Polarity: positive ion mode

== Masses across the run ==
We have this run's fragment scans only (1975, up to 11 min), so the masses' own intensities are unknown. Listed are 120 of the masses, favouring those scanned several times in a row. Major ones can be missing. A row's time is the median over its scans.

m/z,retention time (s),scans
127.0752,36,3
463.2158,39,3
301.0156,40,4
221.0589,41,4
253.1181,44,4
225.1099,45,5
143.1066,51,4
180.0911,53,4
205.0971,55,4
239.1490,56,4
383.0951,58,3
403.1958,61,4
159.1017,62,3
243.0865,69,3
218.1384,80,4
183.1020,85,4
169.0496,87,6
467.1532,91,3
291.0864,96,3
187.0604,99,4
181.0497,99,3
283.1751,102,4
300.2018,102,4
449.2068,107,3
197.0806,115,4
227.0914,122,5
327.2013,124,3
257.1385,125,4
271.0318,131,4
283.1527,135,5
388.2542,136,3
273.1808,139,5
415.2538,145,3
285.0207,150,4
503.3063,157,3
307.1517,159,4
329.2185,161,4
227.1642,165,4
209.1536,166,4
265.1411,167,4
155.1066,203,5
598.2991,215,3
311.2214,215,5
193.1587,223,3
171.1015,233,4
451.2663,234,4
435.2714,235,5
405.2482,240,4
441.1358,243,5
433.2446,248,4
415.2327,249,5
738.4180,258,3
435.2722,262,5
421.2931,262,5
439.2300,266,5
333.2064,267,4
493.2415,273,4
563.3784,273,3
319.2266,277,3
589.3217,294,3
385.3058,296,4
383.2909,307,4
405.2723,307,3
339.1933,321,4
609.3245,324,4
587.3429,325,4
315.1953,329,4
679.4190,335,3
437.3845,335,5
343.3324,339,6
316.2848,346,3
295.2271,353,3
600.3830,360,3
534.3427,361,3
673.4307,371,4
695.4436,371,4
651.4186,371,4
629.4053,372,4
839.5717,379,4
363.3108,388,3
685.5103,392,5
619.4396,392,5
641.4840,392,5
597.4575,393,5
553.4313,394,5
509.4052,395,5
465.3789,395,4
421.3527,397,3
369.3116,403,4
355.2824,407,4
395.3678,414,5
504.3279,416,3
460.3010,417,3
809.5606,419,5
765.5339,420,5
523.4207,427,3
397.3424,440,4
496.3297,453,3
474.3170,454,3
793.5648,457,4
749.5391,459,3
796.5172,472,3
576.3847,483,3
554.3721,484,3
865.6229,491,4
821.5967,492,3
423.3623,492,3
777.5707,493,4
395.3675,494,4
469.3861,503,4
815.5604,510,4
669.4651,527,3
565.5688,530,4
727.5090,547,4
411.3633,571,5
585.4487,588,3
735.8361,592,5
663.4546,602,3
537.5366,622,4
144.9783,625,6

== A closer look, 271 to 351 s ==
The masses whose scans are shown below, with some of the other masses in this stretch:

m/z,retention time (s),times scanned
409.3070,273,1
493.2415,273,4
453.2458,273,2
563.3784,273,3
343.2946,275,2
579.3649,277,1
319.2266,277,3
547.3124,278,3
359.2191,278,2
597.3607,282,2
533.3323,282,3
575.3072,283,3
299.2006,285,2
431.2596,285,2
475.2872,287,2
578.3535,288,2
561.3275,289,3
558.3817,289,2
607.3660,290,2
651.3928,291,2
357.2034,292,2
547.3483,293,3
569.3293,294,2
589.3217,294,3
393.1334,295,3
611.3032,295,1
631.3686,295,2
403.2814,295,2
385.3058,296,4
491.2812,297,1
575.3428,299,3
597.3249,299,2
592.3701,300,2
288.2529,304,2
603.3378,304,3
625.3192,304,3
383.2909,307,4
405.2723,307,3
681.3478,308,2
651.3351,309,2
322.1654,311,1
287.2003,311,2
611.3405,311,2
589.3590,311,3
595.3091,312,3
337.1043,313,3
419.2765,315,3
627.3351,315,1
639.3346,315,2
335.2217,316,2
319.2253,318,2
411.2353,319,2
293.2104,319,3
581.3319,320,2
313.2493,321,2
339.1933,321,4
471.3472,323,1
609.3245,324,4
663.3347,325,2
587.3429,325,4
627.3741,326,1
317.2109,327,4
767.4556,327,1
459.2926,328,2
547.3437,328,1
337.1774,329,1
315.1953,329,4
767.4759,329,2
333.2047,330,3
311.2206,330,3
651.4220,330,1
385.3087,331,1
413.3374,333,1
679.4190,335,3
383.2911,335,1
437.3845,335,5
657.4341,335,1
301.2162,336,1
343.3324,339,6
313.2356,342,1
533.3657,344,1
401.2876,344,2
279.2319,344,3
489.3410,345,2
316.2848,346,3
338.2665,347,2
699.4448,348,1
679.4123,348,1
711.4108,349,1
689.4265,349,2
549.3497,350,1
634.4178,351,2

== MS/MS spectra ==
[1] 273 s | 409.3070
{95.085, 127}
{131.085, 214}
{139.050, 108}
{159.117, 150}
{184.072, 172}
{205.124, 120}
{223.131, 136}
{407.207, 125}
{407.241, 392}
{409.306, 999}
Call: Low-mass fragments fit 159.117 C12H15+, 139.050 C6H7N2O2+, 131.085 C10H11+, 95.085 C7H11+.

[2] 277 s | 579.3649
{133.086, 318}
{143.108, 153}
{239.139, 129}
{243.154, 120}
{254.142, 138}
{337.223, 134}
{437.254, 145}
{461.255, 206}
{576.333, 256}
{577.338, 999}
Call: Low-mass fragments fit 133.086 C6H13O3+.

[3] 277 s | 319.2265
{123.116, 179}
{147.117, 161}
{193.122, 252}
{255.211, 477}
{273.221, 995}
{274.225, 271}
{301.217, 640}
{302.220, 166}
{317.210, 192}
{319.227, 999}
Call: Assigned ions: 301.217 C20H29O2+, 273.221 C19H29O+, 255.211 C19H27+. Ion C20H31O3+, likely [M+H]+ of C20H30O3; structure open.
Possible structures for C20H30O3 [M+H]+ (probability): Steviol, C=C1CC23CCC4C(C)(C(=O)O)CCCC4(C)C2CCC1(O)C3 18% | 12-Hydroxyabietic acid, CC(C)C1=CC2=CCC3C(C)(C(=O)O)CCCC3(C)C2CC1O 4% | C=CC1(C)C=C2CCC3C(C)(C(=O)O)CCCC3(C)C2CC1O 4% | not listed 74%

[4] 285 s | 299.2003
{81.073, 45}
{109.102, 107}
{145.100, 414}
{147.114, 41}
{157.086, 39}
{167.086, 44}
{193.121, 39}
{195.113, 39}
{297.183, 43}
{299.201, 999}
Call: Fragment formulas: 145.100 C11H13+, 109.102 C8H13+. The ion is C20H27O2+.

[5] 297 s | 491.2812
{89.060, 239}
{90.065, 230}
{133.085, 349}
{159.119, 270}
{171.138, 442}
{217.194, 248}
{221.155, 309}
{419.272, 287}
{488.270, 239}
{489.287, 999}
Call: Low-mass fragments fit 171.138 C10H19O2+, 89.060 C4H9O2+.

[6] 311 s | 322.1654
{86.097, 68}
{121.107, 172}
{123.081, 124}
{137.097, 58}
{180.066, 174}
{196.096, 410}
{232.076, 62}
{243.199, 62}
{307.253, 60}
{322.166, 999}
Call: Assigned product ions: 196.096 C10H14NO3+, 123.081 C8H11O+, 86.097 C5H12N+. Best ion formula, uncertain: C17H24NO5+.

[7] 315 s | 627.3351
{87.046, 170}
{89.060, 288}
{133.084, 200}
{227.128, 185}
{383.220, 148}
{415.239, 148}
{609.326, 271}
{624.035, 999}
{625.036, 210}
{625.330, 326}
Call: Precursor loses H2O to 609.326. Low-mass fragments fit 89.060 C4H9O2+.

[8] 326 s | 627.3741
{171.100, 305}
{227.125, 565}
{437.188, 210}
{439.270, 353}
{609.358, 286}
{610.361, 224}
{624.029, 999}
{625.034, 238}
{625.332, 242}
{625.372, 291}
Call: No confident match or formula.

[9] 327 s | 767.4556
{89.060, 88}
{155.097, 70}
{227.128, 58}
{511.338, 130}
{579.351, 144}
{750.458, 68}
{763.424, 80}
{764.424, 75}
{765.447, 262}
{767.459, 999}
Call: Low-mass fragments fit 89.060 C4H9O2+.

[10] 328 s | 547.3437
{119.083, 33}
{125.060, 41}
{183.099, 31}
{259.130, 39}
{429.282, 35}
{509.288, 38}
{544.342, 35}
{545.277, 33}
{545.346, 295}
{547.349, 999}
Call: Low-mass fragments fit 125.060 C7H9O2+.

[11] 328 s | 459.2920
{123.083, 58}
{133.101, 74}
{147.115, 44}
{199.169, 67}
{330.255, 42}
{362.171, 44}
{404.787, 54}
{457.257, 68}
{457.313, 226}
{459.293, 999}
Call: Low-mass fragments fit 133.101 C10H13+.

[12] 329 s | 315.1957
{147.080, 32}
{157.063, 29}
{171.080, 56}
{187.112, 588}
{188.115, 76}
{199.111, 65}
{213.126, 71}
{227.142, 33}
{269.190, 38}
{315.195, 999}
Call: Fragment formulas: 213.126 C15H17O+, 199.111 C14H15O+, 187.112 C13H15O+. C20H26O3, seen as [M+H]+. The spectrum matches 1,4a-dimethyl-9-oxo-7-propan-2-yl-3,4,10,10a-tetrahydro-2H-phenanthrene-1-carboxylic acid, CC(C)c1ccc2c(c1)C(=O)CC1C(C)(C(=O)O)CCCC21C (MSI level 2). No standard was run, so an isomer is possible. (Lipids and lipid-like molecules / Prenol lipids)

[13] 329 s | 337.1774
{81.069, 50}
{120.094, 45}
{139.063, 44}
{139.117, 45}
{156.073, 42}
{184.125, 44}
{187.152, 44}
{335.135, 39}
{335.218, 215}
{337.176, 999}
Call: Comes out with scan 12, and together they fit one molecule, C20H26O3, as [M+H]+ there and [M+Na]+ here. So this ion is probably C20H26NaO3+.

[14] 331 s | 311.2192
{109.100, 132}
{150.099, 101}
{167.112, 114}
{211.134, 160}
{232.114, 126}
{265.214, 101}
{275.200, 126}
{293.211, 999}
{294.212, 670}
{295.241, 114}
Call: Precursor loses CH2O2 to 265.214. Low-mass fragments fit 109.100 C8H13+.

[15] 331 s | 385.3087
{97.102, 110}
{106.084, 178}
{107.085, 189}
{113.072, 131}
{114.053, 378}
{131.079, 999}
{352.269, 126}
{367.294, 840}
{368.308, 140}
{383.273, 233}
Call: Low-mass fragments fit 107.085 C8H11+, 97.102 C7H13+.

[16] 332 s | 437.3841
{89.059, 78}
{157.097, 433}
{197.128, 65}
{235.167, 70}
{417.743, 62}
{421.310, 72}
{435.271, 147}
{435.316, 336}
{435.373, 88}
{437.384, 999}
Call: Low-mass fragments fit 89.059 C4H9O2+.

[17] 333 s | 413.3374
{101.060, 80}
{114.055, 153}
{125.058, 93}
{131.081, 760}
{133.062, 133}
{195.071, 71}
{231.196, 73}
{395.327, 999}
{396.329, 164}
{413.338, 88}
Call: Precursor loses H2O to 395.327. Fragment formulas: 395.327 C23H43N2O3+, 131.081 C5H11N2O2+. Ion C23H45N2O4+, likely [M+H]+ of C23H44N2O4; structure open.

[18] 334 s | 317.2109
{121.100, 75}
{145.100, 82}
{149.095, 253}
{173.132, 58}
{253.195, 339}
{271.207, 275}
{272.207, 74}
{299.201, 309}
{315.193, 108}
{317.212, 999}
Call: Precursor loses CH2O2 + H2O to 253.195. Assigned product ions: 299.201 C20H27O2+, 253.195 C19H25+. Ion C20H29O3+, likely [M+H]+ of C20H28O3; structure open.
Possible structures for C20H28O3 [M+H]+ (probability): CC(C)c1ccc2c(c1)C(O)CC1C(C)(C(=O)O)CCCC21C 15% | not listed 85%

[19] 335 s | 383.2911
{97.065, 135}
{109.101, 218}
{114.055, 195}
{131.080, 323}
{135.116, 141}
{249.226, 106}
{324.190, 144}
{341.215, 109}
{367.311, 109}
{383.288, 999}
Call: Best ion formula, uncertain: C21H39N2O4+. A better scan would help confirm this.

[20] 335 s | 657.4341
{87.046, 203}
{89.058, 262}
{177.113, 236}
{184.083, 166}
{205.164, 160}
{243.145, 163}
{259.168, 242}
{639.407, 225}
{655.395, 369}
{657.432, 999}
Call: Best ion formula, uncertain: C39H61O8+. This ion alone may not settle the call.

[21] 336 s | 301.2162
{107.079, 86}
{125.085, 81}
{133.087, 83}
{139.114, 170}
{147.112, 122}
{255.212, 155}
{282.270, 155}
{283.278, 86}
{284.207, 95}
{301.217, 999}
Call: Best ion formula, uncertain: C20H29O2+.

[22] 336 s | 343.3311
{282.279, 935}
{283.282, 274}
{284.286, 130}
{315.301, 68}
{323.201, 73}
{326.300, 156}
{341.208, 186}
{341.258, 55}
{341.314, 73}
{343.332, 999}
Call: Fragments: 315.301 C18H39N2O2+, 282.279 C18H36NO+. Ion C20H43N2O2+, likely [M+H]+ of C20H42N2O2; structure open.

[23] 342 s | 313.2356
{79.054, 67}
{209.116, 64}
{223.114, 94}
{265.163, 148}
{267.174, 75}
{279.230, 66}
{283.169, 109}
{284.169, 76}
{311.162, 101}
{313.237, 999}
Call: Low-mass fragments fit 79.054 C6H7+.

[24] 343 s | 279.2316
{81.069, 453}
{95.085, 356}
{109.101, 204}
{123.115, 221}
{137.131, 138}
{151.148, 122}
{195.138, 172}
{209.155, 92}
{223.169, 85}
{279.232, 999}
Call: Precursor loses C4H8 to 223.169. The ion is C18H31O2+. A better scan would help confirm this.

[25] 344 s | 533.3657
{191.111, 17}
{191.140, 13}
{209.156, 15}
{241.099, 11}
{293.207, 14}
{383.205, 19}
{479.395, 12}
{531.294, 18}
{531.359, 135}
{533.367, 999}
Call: The ion is C26H54NaO9+. This ion alone may not settle the call.

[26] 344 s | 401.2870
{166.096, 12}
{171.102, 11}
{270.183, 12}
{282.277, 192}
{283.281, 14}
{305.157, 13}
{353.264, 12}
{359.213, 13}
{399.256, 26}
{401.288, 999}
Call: The ion is C20H42NaO6+. This ion alone may not settle the call.

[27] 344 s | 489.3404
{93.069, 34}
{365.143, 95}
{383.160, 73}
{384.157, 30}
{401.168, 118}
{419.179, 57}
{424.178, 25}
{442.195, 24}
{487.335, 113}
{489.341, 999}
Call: The ion is C24H50NaO8+. This ion alone may not settle the call.

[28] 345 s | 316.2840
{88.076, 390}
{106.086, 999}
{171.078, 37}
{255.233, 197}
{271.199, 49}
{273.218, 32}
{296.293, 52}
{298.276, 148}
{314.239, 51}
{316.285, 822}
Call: Ion C18H38NO3+, likely [M+H]+ of C18H37NO3; structure open. A better scan would help confirm this.
Possible structures for C18H37NO3 [M+H]+ (probability): N,N-bis(2-hydroxyethyl)tetradecanamide, CCCCCCCCCCCCCC(=O)N(CCO)CCO 13% | not listed 87%

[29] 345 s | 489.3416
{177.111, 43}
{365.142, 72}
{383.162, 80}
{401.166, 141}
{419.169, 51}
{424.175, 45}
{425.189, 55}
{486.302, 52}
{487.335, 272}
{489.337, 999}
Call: Best ion formula, uncertain: C24H50NaO8+. This ion alone may not settle the call.

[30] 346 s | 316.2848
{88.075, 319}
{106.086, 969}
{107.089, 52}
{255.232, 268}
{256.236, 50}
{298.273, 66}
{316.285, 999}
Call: Fragments: 298.273 C18H36NO2+, 255.232 C16H31O2+, 106.086 C4H12NO2+, 88.075 C4H10NO+. Likely N,N-bis(2-hydroxyethyl)tetradecanamide, CCCCCCCCCCCCCC(=O)N(CCO)CCO or a close isomer (C18H37NO3, [M+H]+). Class: Fatty Acyls.

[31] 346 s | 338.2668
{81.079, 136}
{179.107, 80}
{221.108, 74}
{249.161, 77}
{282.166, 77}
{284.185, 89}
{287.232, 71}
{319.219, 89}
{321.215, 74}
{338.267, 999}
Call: Elutes with scan 30, and the two masses fit one molecule, C18H37NO3, as [M+H]+ there and [M+Na]+ here. The ion is then C18H37NNaO3+.

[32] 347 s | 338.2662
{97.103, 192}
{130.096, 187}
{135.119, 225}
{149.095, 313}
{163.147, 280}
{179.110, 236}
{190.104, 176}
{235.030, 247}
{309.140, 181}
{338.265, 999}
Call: Appears at about the same time as scan 30, and together they fit one molecule, C18H37NO3, as [M+H]+ there and [M+Na]+ here. So this ion is probably C18H37NNaO3+.

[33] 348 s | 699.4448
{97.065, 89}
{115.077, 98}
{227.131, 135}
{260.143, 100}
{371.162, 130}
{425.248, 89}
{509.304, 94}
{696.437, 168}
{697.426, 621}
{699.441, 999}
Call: Low-mass fragments fit 97.065 C6H9O+. Tentative formulas, best first: C43H57F2N4O2+ 0.18.

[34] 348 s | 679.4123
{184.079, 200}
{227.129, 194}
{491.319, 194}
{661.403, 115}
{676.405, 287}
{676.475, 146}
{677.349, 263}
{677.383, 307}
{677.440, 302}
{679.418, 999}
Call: No confident match or formula.

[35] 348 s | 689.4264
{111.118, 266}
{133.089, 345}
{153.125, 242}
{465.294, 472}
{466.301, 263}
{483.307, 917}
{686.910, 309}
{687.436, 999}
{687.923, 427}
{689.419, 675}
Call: Not annotated.

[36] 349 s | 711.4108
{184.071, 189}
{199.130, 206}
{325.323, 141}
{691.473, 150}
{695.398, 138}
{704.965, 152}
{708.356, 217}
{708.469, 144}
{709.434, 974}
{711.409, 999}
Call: Best ion formula, uncertain: C39H60NaO10+. This ion alone may not settle the call.

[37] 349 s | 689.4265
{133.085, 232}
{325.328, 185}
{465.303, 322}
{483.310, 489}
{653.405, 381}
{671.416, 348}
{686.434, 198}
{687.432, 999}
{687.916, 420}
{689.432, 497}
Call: Precursor loses H2O to 671.416, 2 H2O to 653.405. Best ion formula, uncertain: C39H61O10+. A better scan would help confirm this.

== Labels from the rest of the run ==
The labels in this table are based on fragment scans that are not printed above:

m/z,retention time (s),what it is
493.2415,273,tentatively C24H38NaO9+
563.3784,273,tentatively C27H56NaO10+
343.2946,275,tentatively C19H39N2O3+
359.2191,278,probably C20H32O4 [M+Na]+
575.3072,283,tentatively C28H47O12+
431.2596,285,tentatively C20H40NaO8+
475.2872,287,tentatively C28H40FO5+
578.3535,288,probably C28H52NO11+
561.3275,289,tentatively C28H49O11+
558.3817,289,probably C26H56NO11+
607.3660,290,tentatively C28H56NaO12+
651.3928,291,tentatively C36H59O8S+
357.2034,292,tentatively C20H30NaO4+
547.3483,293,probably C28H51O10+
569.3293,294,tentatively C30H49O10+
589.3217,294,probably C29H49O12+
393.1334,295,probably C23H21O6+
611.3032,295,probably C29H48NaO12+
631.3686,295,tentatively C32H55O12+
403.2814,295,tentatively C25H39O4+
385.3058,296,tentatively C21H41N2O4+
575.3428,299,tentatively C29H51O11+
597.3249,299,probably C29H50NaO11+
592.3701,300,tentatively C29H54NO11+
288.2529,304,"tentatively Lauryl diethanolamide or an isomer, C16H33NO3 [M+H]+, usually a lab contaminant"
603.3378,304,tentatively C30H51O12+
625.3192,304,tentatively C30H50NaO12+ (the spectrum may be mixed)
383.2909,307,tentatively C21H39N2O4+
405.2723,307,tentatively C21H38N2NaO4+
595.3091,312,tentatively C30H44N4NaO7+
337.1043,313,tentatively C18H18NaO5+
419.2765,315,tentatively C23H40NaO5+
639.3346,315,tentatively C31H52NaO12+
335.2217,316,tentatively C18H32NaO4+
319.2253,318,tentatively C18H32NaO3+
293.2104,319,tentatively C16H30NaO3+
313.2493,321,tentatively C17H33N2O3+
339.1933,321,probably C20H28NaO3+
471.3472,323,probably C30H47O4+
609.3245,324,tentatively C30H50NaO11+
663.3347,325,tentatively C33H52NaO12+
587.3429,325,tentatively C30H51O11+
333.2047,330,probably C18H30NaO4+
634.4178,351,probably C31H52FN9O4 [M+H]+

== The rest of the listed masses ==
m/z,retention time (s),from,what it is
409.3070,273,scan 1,not assigned
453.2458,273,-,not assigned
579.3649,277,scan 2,not assigned
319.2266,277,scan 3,probably C20H30O3 [M+H]+
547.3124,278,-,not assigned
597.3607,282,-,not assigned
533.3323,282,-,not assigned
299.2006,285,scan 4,C20H27O2+
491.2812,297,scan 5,not assigned
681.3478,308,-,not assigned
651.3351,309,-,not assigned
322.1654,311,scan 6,tentatively C17H24NO5+
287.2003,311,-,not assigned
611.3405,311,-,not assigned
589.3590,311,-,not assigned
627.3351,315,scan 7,not assigned
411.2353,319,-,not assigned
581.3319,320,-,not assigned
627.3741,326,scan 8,not assigned
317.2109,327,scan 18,probably C20H28O3 [M+H]+
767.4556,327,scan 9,not assigned
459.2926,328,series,"probably an ethoxylated polymer, one of a series with steps of C2H4O"
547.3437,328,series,"probably an ethoxylated polymer, one of a series with steps of C2H4O"
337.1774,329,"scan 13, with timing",probably [M+Na]+ of the molecule that gives 315.1953 (C20H26O3)
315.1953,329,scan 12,"putatively 1,4a-dimethyl-9-oxo-7-propan-2-yl-3,4,10,10a-tetrahydro-2H-phenanthrene-1-carboxylic acid, C20H26O3 [M+H]+"
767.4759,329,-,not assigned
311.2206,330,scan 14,not assigned
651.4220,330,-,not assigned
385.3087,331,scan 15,not assigned
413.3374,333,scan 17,probably C23H44N2O4 [M+H]+
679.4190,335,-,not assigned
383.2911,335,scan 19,tentatively C21H39N2O4+
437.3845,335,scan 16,not assigned
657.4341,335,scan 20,tentatively C39H61O8+
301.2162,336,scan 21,tentatively C20H29O2+
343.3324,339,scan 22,probably C20H42N2O2 [M+H]+
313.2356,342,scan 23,not assigned
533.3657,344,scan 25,probably C26H54NaO9+
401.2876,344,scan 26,probably C20H42NaO6+
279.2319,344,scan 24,probably C18H31O2+
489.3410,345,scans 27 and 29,probably C24H50NaO8+
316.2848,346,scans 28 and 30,"likely N,N-bis(2-hydroxyethyl)tetradecanamide or an isomer, C18H37NO3 [M+H]+, usually a lab contaminant"
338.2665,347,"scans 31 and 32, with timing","probably [M+Na]+ of the molecule that gives 316.2848 (likely N,N-bis(2-hydroxyethyl)tetradecanamide or an isomer), usually a lab contaminant"
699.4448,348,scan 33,not assigned
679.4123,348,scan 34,not assigned
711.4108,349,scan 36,tentatively C39H60NaO10+
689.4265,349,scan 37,tentatively C39H61O10+
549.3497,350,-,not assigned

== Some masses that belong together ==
- At 329 s, 2 masses probably come from one molecule, putatively 1,4a-dimethyl-9-oxo-7-propan-2-yl-3,4,10,10a-tetrahydro-2H-phenanthrene-1-carboxylic acid (C20H26O3): 315.1953 [M+H]+ and 337.1774 [M+Na]+.
- At 346 s, 2 masses probably come from one molecule, likely N,N-bis(2-hydroxyethyl)tetradecanamide or an isomer (C18H37NO3), usually a lab contaminant: 316.2848 [M+H]+ and 338.2665 [M+Na]+.